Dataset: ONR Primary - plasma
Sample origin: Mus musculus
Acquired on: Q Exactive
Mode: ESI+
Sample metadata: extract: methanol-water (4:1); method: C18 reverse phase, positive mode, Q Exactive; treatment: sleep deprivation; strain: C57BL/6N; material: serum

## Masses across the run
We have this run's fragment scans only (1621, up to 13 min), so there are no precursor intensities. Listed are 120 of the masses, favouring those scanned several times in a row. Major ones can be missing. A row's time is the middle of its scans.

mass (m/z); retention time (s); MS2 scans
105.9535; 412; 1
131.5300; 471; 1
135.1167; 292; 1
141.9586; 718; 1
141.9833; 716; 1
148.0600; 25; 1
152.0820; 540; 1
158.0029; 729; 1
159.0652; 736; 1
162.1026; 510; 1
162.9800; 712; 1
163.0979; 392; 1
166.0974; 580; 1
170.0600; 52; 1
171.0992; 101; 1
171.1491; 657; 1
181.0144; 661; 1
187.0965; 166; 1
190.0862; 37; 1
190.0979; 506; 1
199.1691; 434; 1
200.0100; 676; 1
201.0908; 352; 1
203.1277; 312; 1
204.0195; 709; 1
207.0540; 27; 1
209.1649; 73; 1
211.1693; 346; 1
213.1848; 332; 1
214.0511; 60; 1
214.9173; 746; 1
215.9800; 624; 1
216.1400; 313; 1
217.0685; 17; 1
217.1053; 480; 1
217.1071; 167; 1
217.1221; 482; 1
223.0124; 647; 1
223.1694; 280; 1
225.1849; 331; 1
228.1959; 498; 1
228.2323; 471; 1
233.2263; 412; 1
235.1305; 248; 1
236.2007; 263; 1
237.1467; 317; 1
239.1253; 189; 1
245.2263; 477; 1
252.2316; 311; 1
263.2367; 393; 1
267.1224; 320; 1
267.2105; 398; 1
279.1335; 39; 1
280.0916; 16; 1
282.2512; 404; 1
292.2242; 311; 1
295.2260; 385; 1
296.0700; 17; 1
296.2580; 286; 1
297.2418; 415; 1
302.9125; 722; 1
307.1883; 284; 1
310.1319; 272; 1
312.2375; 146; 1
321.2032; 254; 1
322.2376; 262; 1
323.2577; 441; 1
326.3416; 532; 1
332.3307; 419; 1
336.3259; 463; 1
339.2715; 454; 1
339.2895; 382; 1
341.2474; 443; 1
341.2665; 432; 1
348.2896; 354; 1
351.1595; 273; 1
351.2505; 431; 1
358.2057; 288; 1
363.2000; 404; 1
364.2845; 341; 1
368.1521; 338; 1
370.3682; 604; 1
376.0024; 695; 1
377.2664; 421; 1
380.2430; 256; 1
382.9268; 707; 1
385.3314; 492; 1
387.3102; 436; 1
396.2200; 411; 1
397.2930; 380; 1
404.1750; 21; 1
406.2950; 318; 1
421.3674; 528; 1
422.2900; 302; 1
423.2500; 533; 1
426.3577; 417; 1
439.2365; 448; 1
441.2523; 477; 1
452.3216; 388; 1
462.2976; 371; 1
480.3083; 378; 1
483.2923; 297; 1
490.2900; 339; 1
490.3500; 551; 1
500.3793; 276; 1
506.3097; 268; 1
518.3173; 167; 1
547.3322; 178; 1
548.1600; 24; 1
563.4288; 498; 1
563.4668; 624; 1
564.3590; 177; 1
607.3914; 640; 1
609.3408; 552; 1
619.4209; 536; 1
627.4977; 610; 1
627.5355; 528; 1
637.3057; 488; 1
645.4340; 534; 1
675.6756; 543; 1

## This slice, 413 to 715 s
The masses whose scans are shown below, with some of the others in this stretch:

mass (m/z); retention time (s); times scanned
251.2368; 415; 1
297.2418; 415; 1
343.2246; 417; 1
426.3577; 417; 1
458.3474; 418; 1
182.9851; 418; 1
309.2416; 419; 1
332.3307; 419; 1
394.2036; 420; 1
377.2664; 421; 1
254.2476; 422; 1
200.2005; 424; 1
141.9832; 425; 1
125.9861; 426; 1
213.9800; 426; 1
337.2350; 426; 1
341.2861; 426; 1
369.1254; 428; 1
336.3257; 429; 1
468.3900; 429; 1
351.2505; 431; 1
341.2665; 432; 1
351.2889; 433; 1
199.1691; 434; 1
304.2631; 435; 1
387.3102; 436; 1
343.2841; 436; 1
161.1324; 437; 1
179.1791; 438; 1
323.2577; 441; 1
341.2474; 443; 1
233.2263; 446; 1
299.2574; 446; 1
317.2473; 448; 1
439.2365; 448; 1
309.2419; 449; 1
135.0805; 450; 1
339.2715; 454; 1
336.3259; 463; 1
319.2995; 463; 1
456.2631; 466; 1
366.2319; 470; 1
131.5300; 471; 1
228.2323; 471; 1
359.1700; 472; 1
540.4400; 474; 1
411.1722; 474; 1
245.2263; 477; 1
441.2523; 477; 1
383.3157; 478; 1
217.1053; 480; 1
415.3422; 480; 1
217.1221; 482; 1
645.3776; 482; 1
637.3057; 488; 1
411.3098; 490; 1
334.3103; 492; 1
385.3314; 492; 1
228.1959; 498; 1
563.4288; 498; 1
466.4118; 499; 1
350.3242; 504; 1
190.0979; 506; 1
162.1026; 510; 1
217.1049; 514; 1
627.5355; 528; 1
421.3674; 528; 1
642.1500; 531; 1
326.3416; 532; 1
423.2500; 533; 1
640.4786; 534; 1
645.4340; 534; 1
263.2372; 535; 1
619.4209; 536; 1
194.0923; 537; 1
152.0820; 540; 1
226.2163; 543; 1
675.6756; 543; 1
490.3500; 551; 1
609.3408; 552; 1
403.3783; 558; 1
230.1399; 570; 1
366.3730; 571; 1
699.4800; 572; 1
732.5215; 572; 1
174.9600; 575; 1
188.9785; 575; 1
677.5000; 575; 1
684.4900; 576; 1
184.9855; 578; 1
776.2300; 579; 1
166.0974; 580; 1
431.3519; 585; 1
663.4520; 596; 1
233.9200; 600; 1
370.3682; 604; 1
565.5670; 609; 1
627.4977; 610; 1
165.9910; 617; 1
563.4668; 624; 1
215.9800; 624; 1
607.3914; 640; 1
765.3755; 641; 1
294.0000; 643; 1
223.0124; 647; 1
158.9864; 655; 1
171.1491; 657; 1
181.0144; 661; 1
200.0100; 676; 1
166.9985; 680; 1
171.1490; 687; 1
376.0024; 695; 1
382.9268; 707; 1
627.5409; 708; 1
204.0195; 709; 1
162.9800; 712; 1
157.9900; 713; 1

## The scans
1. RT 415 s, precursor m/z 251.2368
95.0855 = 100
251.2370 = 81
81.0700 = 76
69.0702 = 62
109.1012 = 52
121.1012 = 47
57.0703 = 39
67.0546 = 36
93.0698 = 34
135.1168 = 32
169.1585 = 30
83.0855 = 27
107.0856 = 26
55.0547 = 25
Composition C17H31O+; not identified further.
Peak formulas, by exact mass:
- 251.2370 C17H31O+ (precursor)
- 169.1585 C11H21O+ loss of C6H10
- 135.1168 C10H15+
- 121.1012 C9H13+
- 109.1012 C8H13+
- 107.0856 C8H11+
- 95.0855 C7H11+
- 93.0698 C7H9+
- 83.0855 C6H11+
- 81.0700 C6H9+
- 69.0702 C5H9+
- 67.0546 C5H7+
- 57.0703 C4H9+
- 55.0547 C4H7+

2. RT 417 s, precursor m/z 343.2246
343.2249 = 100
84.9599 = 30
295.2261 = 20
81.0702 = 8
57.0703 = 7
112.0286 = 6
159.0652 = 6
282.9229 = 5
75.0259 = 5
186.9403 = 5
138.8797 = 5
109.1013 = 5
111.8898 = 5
Composition C20H32NaO3+; not identified further. Another ion of the same compound would help confirm this.

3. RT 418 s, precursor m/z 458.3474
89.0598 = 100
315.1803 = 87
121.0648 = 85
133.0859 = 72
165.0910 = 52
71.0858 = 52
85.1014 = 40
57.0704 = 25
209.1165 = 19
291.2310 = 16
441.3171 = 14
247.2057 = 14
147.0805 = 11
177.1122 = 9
Likely formula C25H44O6 ([M+NH4]+, ion C25H48NO6+).
Chance of each structure for C25H44O6 [M+NH4]+:
- CCCCCCC(C)(C)c1ccc(OCCOCCOCCOCCOCCO)cc1 (28%)
- CCCCCCCCCc1ccc(OCCOCCOCCOCCOCCO)cc1 (14%)
- something else (58%)
Peak formulas, by exact mass:
- 315.1803 C16H27O6+
- 247.2057 C17H27O+
- 209.1165 C12H17O3+
- 165.0910 C10H13O2+
- 147.0805 C10H11O+
- 121.0648 C8H9O+
- 85.1014 C6H13+
- 71.0858 C5H11+
- 57.0704 C4H9+

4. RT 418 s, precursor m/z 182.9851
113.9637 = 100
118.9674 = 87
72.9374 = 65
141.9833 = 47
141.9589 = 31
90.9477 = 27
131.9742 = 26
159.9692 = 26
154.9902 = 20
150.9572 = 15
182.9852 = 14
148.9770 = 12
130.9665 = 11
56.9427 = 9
Likely inorganic or metal-containing ion.

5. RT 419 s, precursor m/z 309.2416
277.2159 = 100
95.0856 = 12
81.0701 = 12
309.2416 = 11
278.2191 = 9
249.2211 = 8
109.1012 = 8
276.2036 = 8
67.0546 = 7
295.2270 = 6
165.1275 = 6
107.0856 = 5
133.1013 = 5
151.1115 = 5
Probably FA 18:3;O methyl ester, C19H32O3, as [M+H]+.
Peak formulas, by exact mass:
- 309.2416 C19H33O3+ (precursor)
- 295.2270 C18H31O3+ loss of CH2
- 277.2159 C18H29O2+ loss of CH4O
- 249.2211 C17H29O+ loss of C2H4O2
- 165.1275 C11H17O+
- 151.1115 C10H15O+
- 133.1013 C10H13+
- 109.1012 C8H13+
- 107.0856 C8H11+
- 95.0856 C7H11+
- 81.0701 C6H9+
- 67.0546 C5H7+

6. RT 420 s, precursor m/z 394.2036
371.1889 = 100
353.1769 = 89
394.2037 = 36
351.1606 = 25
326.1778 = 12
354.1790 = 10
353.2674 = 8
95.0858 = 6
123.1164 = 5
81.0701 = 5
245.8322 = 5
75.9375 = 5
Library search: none. Formula: undetermined. Fragments with one fitting formula: 123.1164 C9H15+, 95.0858 C7H11+.

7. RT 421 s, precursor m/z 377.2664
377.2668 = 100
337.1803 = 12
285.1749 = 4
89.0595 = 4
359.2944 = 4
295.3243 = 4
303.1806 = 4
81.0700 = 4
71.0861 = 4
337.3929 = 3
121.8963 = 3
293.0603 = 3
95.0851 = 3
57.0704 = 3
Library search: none. Formula: undetermined. Fragments with one fitting formula: 95.0851 C7H11+, 89.0595 C4H9O2+, 81.0700 C6H9+, 71.0861 C5H11+, 57.0704 C4H9+.

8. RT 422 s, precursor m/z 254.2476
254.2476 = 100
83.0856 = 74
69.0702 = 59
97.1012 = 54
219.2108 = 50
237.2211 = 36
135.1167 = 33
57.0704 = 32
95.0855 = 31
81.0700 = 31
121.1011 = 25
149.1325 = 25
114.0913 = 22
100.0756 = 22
Likely formula C16H31NO ([M+H]+, ion C16H32NO+).
Peak formulas, by exact mass:
- 254.2476 C16H32NO+ (precursor)
- 237.2211 C16H29O+ loss of NH3
- 219.2108 C16H27+ loss of H2O + NH3
- 135.1167 C10H15+
- 121.1011 C9H13+
- 114.0913 C6H12NO+
- 100.0756 C5H10NO+
- 97.1012 C7H13+
- 95.0855 C7H11+
- 83.0856 C6H11+
- 81.0700 C6H9+
- 69.0702 C5H9+
- 57.0704 C4H9+

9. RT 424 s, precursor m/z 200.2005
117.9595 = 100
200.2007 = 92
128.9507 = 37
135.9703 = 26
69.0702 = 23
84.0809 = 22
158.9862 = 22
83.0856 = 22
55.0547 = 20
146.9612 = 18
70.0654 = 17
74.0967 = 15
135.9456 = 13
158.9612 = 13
Ion formula probably C12H26NO+. Some main peaks are unassigned, so the spectrum may be mixed.

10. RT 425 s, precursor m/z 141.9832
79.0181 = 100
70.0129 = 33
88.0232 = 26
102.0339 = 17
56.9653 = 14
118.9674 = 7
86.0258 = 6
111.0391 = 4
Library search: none. Formula: undetermined. Fragments with one fitting formula: 79.0181 C5H3O+.

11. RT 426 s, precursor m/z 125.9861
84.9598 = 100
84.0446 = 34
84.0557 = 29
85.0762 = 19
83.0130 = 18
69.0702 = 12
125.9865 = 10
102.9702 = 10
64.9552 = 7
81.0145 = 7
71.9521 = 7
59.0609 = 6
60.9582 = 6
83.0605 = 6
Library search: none. Formula: undetermined.

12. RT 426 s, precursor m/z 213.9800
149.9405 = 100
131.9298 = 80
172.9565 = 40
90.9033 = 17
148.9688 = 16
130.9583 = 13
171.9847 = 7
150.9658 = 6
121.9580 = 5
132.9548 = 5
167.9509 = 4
Likely inorganic or metal-containing ion.

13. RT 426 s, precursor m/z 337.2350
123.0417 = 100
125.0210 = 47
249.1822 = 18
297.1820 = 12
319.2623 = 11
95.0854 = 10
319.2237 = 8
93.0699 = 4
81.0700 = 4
Ion formula probably C18H34NaO4+. Another ion of the same compound would help confirm this.
Peak formulas, by exact mass:
- 319.2237 C18H32NaO3+ loss of H2O
- 249.1822 C14H26NaO2+ loss of C4H8O2
- 125.0210 C4H6NaO3+
- 123.0417 C5H8NaO2+
- 95.0854 C7H11+
- 93.0699 C7H9+
- 81.0700 C6H9+

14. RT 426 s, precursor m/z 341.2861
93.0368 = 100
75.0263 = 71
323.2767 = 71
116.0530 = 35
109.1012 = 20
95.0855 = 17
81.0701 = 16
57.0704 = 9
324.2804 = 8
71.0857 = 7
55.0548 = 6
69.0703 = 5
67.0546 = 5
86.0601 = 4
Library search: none. Ranked ion formulas (unconfirmed): C21H41OS+, score 0.13. Losses from the precursor: H2O to 323.2767. Fragments with one fitting formula: 109.1012 C8H13+, 95.0855 C7H11+, 81.0701 C6H9+, 71.0857 C5H11+, 69.0703 C5H9+, 57.0704 C4H9+, 55.0548 C4H7+.

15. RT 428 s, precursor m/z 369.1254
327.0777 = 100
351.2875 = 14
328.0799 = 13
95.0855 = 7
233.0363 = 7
Tentatively 2-Isopropylphenyl diphenyl phosphate, CC(C)c1ccccc1OP(=O)(Oc1ccccc1)Oc1ccccc1 (C21H21O4P, [M+H]+).
Chance of each structure for C21H21O4P [M+H]+:
- 2-Isopropylphenyl diphenyl phosphate, CC(C)c1ccccc1OP(=O)(Oc1ccccc1)Oc1ccccc1 (57%)
- diphenyl (4-propan-2-ylphenyl) phosphate, CC(C)c1ccc(OP(=O)(Oc2ccccc2)Oc2ccccc2)cc1 (6%)
- diphenyl (3-propan-2-ylphenyl) phosphate, CC(C)c1cccc(OP(=O)(Oc2ccccc2)Oc2ccccc2)c1 (3%)
- something else (34%)
Peak formulas, by exact mass:
- 327.0777 C18H16O4P+ loss of C3H6
- 233.0363 C12H10O3P+
- 95.0855 C7H11+

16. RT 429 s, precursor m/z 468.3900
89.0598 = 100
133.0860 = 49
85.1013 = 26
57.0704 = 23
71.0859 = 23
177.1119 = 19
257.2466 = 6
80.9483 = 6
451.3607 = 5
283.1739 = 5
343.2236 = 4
Tentatively Hexaethylene glycol monododecyl ether, CCCCCCCCCCCCOCCOCCOCCOCCOCCOCCO or a related isomer (C24H50O7, [M+NH4]+).
Peak formulas, by exact mass:
- 85.1013 C6H13+
- 71.0859 C5H11+
- 57.0704 C4H9+

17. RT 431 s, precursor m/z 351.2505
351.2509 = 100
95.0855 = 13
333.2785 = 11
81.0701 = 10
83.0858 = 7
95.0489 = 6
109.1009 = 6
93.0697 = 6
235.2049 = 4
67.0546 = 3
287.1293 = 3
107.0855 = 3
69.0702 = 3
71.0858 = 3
Composition C19H36NaO4+; not identified further. Another ion of the same compound would help confirm this.
Peak formulas, by exact mass:
- 351.2509 C19H36NaO4+ (precursor)
- 235.2049 C16H27O+
- 109.1009 C8H13+
- 107.0855 C8H11+
- 95.0855 C7H11+
- 95.0489 C6H7O+
- 93.0697 C7H9+
- 83.0858 C6H11+
- 81.0701 C6H9+
- 71.0858 C5H11+
- 69.0702 C5H9+
- 67.0546 C5H7+

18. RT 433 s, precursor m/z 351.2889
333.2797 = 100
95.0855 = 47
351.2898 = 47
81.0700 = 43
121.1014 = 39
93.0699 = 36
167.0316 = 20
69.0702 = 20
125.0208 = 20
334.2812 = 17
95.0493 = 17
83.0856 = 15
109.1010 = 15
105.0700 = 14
Composition C22H39O3+; not identified further.
Peak formulas, by exact mass:
- 351.2898 C22H39O3+ (precursor)
- 333.2797 C22H37O2+ loss of H2O
- 121.1014 C9H13+
- 109.1010 C8H13+
- 105.0700 C8H9+
- 95.0855 C7H11+
- 95.0493 C6H7O+
- 93.0699 C7H9+
- 83.0856 C6H11+
- 81.0700 C6H9+
- 69.0702 C5H9+

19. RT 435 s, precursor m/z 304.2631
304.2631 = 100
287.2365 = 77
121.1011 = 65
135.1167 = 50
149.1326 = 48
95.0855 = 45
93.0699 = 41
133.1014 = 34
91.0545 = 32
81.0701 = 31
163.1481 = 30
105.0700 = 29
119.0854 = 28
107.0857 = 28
Composition C20H34NO+; not identified further.
Peak formulas, by exact mass:
- 304.2631 C20H34NO+ (precursor)
- 287.2365 C20H31O+ loss of NH3
- 163.1481 C12H19+
- 149.1326 C11H17+
- 135.1167 C10H15+
- 133.1014 C10H13+
- 121.1011 C9H13+
- 119.0854 C9H11+
- 107.0857 C8H11+
- 105.0700 C8H9+
- 95.0855 C7H11+
- 93.0699 C7H9+
- 91.0545 C7H7+
- 81.0701 C6H9+

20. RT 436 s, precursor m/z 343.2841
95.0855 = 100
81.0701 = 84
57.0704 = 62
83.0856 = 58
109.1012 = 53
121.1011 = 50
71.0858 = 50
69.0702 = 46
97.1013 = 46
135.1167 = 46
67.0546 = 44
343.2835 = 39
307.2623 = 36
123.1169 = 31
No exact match. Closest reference: 16-hydroxypalmitic acid, O=C(O)CCCCCCCCCCCCCCCO ([M+H-H2O]+ 255.2319), shifted by +88.0524 (+C4H8O2). 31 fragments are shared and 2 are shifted. That gives C20H39O4+. The link is tentative.
Peak formulas, by exact mass:
- 343.2835 C20H39O4+ (precursor)
- 307.2623 C20H35O2+ loss of 2 H2O
- 135.1167 C10H15+
- 123.1169 C9H15+
- 121.1011 C9H13+
- 109.1012 C8H13+
- 97.1013 C7H13+
- 95.0855 C7H11+
- 83.0856 C6H11+
- 81.0701 C6H9+
- 71.0858 C5H11+
- 69.0702 C5H9+
- 67.0546 C5H7+
- 57.0704 C4H9+

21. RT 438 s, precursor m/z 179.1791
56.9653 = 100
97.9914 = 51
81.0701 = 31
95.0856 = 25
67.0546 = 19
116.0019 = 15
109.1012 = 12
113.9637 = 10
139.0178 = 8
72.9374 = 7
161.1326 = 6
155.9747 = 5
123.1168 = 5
Composition C13H23+; not identified further. Some main peaks are unassigned, so the spectrum may be mixed.

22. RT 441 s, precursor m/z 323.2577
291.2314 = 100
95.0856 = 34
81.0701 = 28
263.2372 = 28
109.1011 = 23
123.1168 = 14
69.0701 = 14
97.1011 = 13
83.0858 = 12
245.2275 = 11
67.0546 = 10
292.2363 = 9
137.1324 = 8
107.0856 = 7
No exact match. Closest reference: FA 18:1;O methyl ester ([M+H-H2O]+ 295.2632), shifted by +27.9949 (+CO). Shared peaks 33, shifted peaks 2. Ion formula C20H35O3+. The link is tentative.
Peak formulas, by exact mass:
- 291.2314 C19H31O2+ loss of CH4O
- 263.2372 C18H31O+ loss of C2H4O2
- 245.2275 C18H29+ loss of C2H6O3
- 137.1324 C10H17+
- 123.1168 C9H15+
- 109.1011 C8H13+
- 107.0856 C8H11+
- 97.1011 C7H13+
- 95.0856 C7H11+
- 83.0858 C6H11+
- 81.0701 C6H9+
- 69.0701 C5H9+
- 67.0546 C5H7+

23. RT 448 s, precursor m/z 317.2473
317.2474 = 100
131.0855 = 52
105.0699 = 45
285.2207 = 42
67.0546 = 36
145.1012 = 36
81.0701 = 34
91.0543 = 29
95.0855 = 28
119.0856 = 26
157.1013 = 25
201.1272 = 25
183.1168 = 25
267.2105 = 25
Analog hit: FA 20:4;O | [M+H-H2O]+ | delta +14.0157 | +CH2. (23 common, 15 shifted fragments) That gives C21H33O2+. Probably one more CH2 (methylated form or homolog); the site is not known. The scaffold is a hypothesis.
Peak formulas, by exact mass:
- 317.2474 C21H33O2+ (precursor)
- 285.2207 C20H29O+ loss of CH4O
- 267.2105 C20H27+
- 201.1272 C14H17O+
- 157.1013 C12H13+
- 145.1012 C11H13+
- 131.0855 C10H11+
- 119.0856 C9H11+
- 105.0699 C8H9+
- 95.0855 C7H11+
- 91.0543 C7H7+
- 81.0701 C6H9+
- 67.0546 C5H7+

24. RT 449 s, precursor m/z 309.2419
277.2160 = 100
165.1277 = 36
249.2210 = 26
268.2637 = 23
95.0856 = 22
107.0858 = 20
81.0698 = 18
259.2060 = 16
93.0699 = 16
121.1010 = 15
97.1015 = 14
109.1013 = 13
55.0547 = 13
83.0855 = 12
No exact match. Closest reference: FA 18:1;O methyl ester ([M+H-H2O]+ 295.2632), shifted by +13.9793 (+O -H2). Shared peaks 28, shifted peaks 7. Ion formula C19H33O3+. The scaffold is a hypothesis.
Peak formulas, by exact mass:
- 277.2160 C18H29O2+ loss of CH4O
- 259.2060 C18H27O+
- 165.1277 C11H17O+
- 121.1010 C9H13+
- 109.1013 C8H13+
- 107.0858 C8H11+
- 97.1015 C7H13+
- 95.0856 C7H11+
- 93.0699 C7H9+
- 83.0855 C6H11+
- 81.0698 C6H9+
- 55.0547 C4H7+

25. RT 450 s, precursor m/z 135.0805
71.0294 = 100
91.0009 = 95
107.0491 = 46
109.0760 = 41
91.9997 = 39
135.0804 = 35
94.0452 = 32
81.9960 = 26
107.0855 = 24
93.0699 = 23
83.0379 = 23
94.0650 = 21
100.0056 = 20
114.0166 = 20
Composition C9H11O+; not identified further. Some main peaks are unassigned, so the spectrum may be mixed.

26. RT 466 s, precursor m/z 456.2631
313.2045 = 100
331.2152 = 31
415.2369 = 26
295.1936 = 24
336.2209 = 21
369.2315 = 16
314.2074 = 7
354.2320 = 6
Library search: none. Formula: undetermined.

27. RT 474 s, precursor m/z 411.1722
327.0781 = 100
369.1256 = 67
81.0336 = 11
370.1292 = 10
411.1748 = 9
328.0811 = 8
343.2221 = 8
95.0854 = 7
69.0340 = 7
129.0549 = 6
Likely formula C24H27O4P ([M+H]+, ion C24H28O4P+).
Chance of each structure for C24H27O4P [M+H]+:
- Bis(2-isopropylphenyl) phenyl phosphate, CC(C)c1ccccc1OP(=O)(Oc1ccccc1)Oc1ccccc1C(C)C (18%)
- something else (82%)
Peak formulas, by exact mass:
- 411.1748 C24H28O4P+ (precursor)
- 369.1256 C21H22O4P+ loss of C3H6
- 327.0781 C18H16O4P+ loss of C6H12
- 95.0854 C7H11+
- 81.0336 C5H5O+
- 69.0340 C4H5O+

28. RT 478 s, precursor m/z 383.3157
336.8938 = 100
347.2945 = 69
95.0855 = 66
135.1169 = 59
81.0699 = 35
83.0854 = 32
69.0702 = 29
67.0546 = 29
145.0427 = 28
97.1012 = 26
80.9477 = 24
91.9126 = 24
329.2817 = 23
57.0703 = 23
Ion formula probably C23H43O4+.
Peak formulas, by exact mass:
- 347.2945 C23H39O2+ loss of 2 H2O
- 135.1169 C10H15+
- 97.1012 C7H13+
- 95.0855 C7H11+
- 83.0854 C6H11+
- 81.0699 C6H9+
- 69.0702 C5H9+
- 67.0546 C5H7+
- 57.0703 C4H9+

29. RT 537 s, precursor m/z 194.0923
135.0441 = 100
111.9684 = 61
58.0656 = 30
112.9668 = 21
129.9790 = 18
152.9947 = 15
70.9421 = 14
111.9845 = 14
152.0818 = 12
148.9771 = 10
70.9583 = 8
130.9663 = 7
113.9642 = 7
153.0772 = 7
Likely formula C9H11N3O2 ([M+H]+, ion C9H12N3O2+).

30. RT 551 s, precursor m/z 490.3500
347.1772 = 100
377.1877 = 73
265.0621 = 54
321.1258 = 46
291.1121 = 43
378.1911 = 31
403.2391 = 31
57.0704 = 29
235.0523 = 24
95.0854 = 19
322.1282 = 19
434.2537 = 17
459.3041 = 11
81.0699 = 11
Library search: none. Formula: undetermined. Fragments with one fitting formula: 95.0854 C7H11+, 81.0699 C6H9+, 57.0704 C4H9+.

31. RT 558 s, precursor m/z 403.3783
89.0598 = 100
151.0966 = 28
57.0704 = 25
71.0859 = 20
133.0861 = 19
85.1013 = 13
[M+H]+ of C24H50O4; probably 2-[2-(2-octadecoxyethoxy)ethoxy]ethanol, CCCCCCCCCCCCCCCCCCOCCOCCOCCO or a near isomer.
Peak formulas, by exact mass:
- 151.0966 C6H15O4+
- 85.1013 C6H13+
- 71.0859 C5H11+
- 57.0704 C4H9+

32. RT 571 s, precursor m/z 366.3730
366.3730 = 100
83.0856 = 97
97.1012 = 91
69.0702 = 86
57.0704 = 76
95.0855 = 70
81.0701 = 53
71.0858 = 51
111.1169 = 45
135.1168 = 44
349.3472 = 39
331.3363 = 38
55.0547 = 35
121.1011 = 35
Likely formula C24H47NO ([M+H]+, ion C24H48NO+).
Peak formulas, by exact mass:
- 366.3730 C24H48NO+ (precursor)
- 349.3472 C24H45O+ loss of NH3
- 331.3363 C24H43+ loss of H2O + NH3
- 135.1168 C10H15+
- 121.1011 C9H13+
- 111.1169 C8H15+
- 97.1012 C7H13+
- 95.0855 C7H11+
- 83.0856 C6H11+
- 81.0701 C6H9+
- 71.0858 C5H11+
- 69.0702 C5H9+
- 57.0704 C4H9+
- 55.0547 C4H7+

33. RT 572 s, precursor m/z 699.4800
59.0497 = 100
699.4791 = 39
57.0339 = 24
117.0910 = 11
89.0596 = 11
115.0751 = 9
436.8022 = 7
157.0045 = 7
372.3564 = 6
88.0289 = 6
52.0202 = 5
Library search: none. Ranked ion formulas (unconfirmed): C40H68NaO8+, score 0.41. Fragments with one fitting formula: 117.0910 C6H13O2+, 115.0751 C6H11O2+, 89.0596 C4H9O2+, 59.0497 C3H7O+, 57.0339 C3H5O+.

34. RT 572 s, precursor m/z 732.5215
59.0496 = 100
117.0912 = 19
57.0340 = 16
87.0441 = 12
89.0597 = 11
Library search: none. Formula: undetermined. Fragments with one fitting formula: 117.0912 C6H13O2+, 89.0597 C4H9O2+, 87.0441 C4H7O2+, 59.0496 C3H7O+, 57.0340 C3H5O+.

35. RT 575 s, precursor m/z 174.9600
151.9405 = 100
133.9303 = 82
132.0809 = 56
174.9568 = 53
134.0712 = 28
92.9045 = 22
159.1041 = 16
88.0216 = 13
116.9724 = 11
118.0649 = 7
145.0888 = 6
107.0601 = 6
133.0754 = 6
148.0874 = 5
Likely inorganic or metal-containing ion. A better scan would help confirm this.

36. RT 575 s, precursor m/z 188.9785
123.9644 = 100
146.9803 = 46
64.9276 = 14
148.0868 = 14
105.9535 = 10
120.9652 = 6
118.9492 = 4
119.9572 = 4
Likely inorganic or metal-containing ion.

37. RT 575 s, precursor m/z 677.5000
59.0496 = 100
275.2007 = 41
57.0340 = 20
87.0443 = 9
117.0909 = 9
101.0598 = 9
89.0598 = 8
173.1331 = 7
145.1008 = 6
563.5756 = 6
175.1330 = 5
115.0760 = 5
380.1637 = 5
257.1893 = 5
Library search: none. Ranked ion formulas (unconfirmed): C40H69O8+, score 0.42. Fragments with one fitting formula: 173.1331 C13H17+, 145.1008 C11H13+, 117.0909 C6H13O2+, 101.0598 C5H9O2+, 89.0598 C4H9O2+, 87.0443 C4H7O2+, 59.0496 C3H7O+, 57.0340 C3H5O+.

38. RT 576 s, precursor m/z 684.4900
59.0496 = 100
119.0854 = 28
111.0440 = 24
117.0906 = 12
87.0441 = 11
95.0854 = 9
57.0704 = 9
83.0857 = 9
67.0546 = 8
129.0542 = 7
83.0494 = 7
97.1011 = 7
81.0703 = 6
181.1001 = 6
Ion formula probably C34H70NO12+. This spectrum alone may not be enough to confirm it.
Peak formulas, by exact mass:
- 129.0542 C6H9O3+
- 119.0854 C9H11+
- 117.0906 C6H13O2+
- 111.0440 C6H7O2+
- 97.1011 C7H13+
- 95.0854 C7H11+
- 87.0441 C4H7O2+
- 83.0857 C6H11+
- 83.0494 C5H7O+
- 81.0703 C6H9+
- 67.0546 C5H7+
- 59.0496 C3H7O+
- 57.0704 C4H9+

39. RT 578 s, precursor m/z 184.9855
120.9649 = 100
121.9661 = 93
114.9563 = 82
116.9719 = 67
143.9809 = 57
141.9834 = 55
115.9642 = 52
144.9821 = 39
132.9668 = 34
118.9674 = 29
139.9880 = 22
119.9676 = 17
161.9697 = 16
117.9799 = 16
Likely inorganic or metal-containing ion.

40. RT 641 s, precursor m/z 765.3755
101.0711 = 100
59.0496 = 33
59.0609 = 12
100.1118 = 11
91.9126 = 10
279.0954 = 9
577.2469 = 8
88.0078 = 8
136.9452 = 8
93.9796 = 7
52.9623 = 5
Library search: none. Formula: undetermined. Fragments with one fitting formula: 101.0711 C4H9N2O+, 100.1118 C6H14N+, 59.0609 C2H7N2+, 59.0496 C3H7O+.

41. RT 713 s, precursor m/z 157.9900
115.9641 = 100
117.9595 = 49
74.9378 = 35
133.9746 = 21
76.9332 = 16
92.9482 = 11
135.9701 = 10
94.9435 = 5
Likely inorganic or metal-containing ion.

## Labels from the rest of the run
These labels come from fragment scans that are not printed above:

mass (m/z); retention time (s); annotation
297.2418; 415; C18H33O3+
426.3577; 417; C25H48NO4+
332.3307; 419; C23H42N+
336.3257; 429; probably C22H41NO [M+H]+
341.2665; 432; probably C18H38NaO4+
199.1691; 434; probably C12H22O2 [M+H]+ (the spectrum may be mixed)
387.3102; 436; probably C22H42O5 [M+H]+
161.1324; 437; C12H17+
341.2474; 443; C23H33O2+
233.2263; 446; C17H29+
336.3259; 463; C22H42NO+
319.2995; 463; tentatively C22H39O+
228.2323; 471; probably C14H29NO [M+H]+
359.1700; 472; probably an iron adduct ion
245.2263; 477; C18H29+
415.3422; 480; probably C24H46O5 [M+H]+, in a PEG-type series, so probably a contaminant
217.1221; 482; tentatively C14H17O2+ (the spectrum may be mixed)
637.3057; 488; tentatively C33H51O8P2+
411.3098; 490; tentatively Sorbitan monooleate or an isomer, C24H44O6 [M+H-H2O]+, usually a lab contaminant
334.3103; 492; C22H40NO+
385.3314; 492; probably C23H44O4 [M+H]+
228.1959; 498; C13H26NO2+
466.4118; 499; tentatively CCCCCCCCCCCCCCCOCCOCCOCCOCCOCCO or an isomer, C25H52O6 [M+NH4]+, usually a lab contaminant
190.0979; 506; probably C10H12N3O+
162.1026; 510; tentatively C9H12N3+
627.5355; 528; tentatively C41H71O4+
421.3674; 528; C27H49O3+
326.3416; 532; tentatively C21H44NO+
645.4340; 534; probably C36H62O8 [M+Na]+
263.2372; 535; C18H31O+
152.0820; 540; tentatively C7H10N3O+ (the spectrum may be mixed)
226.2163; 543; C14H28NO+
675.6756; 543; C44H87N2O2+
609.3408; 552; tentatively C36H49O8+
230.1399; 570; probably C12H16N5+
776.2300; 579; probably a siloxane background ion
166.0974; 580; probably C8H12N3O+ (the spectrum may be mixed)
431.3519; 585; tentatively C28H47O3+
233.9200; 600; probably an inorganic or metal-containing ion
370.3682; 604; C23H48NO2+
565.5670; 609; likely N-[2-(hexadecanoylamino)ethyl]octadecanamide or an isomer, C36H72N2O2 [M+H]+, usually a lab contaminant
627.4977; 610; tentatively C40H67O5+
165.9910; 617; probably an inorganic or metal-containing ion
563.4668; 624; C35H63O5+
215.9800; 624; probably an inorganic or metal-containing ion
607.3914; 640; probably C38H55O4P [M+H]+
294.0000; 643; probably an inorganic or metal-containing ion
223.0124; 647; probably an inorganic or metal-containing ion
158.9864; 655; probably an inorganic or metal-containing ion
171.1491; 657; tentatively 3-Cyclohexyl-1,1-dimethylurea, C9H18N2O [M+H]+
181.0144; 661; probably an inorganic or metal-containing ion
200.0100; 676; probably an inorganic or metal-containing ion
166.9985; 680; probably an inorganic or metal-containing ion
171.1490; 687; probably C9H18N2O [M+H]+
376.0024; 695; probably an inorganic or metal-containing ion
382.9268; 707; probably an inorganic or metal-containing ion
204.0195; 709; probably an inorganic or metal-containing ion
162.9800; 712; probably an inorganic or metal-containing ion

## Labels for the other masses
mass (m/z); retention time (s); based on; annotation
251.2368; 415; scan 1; C17H31O+
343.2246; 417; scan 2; probably C20H32NaO3+
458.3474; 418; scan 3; probably C25H44O6 [M+NH4]+, in a PEG-type series, so probably a contaminant
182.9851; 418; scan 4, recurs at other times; probably an inorganic or metal-containing ion (perhaps background, or a peak's tail)
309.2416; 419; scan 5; likely FA 18:3;O methyl ester, C19H32O3 [M+H]+
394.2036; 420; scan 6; unknown
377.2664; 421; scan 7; unknown
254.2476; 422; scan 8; probably C16H31NO [M+H]+
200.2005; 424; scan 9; tentatively C12H26NO+ (the spectrum may be mixed)
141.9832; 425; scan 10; unknown
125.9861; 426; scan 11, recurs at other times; unknown (perhaps background, or a peak's tail)
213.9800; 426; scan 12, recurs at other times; probably an inorganic or metal-containing ion (perhaps background, or a peak's tail)
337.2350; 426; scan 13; tentatively C18H34NaO4+
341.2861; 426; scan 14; unknown
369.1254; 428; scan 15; tentatively 2-Isopropylphenyl diphenyl phosphate, C21H21O4P [M+H]+, usually a lab contaminant
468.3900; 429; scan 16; tentatively Hexaethylene glycol monododecyl ether or an isomer, C24H50O7 [M+NH4]+, usually a lab contaminant
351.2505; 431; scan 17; probably C19H36NaO4+
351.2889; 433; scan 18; C22H39O3+
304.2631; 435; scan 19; C20H34NO+
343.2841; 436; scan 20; C20H39O4+
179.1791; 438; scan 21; probably C13H23+ (the spectrum may be mixed)
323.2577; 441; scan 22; C20H35O3+
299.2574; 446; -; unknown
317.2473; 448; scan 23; C21H33O2+
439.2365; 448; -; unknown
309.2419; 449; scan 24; C19H33O3+
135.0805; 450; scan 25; probably C9H11O+ (the spectrum may be mixed)
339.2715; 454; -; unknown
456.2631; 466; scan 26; unknown
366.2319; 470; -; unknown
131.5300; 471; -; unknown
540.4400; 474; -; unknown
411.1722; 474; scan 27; probably C24H27O4P [M+H]+
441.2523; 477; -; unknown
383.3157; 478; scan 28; tentatively C23H43O4+
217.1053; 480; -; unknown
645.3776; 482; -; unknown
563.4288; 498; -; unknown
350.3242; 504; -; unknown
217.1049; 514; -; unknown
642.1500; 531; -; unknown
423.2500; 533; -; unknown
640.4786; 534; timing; probably [M+NH4]+ of the molecule that gives 645.4340 (C36H62O8)
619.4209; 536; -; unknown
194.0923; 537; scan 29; probably C9H11N3O2 [M+H]+
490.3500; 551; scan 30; unknown
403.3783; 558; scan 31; likely 2-[2-(2-octadecoxyethoxy)ethoxy]ethanol or an isomer, C24H50O4 [M+H]+, usually a lab contaminant
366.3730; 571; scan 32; probably C24H47NO [M+H]+
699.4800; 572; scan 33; unknown
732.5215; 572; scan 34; unknown
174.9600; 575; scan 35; probably an inorganic or metal-containing ion
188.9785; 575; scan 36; probably an inorganic or metal-containing ion
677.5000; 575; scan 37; unknown
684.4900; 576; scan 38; tentatively C34H70NO12+
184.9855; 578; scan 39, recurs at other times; probably an inorganic or metal-containing ion (perhaps background, or a peak's tail)
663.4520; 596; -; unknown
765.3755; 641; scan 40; unknown
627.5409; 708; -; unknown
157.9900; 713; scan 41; probably an inorganic or metal-containing ion

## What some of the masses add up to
- At 534 s, 2 masses probably come from one molecule, C36H62O8: 645.4340 [M+Na]+ and 640.4786 [M+NH4]+.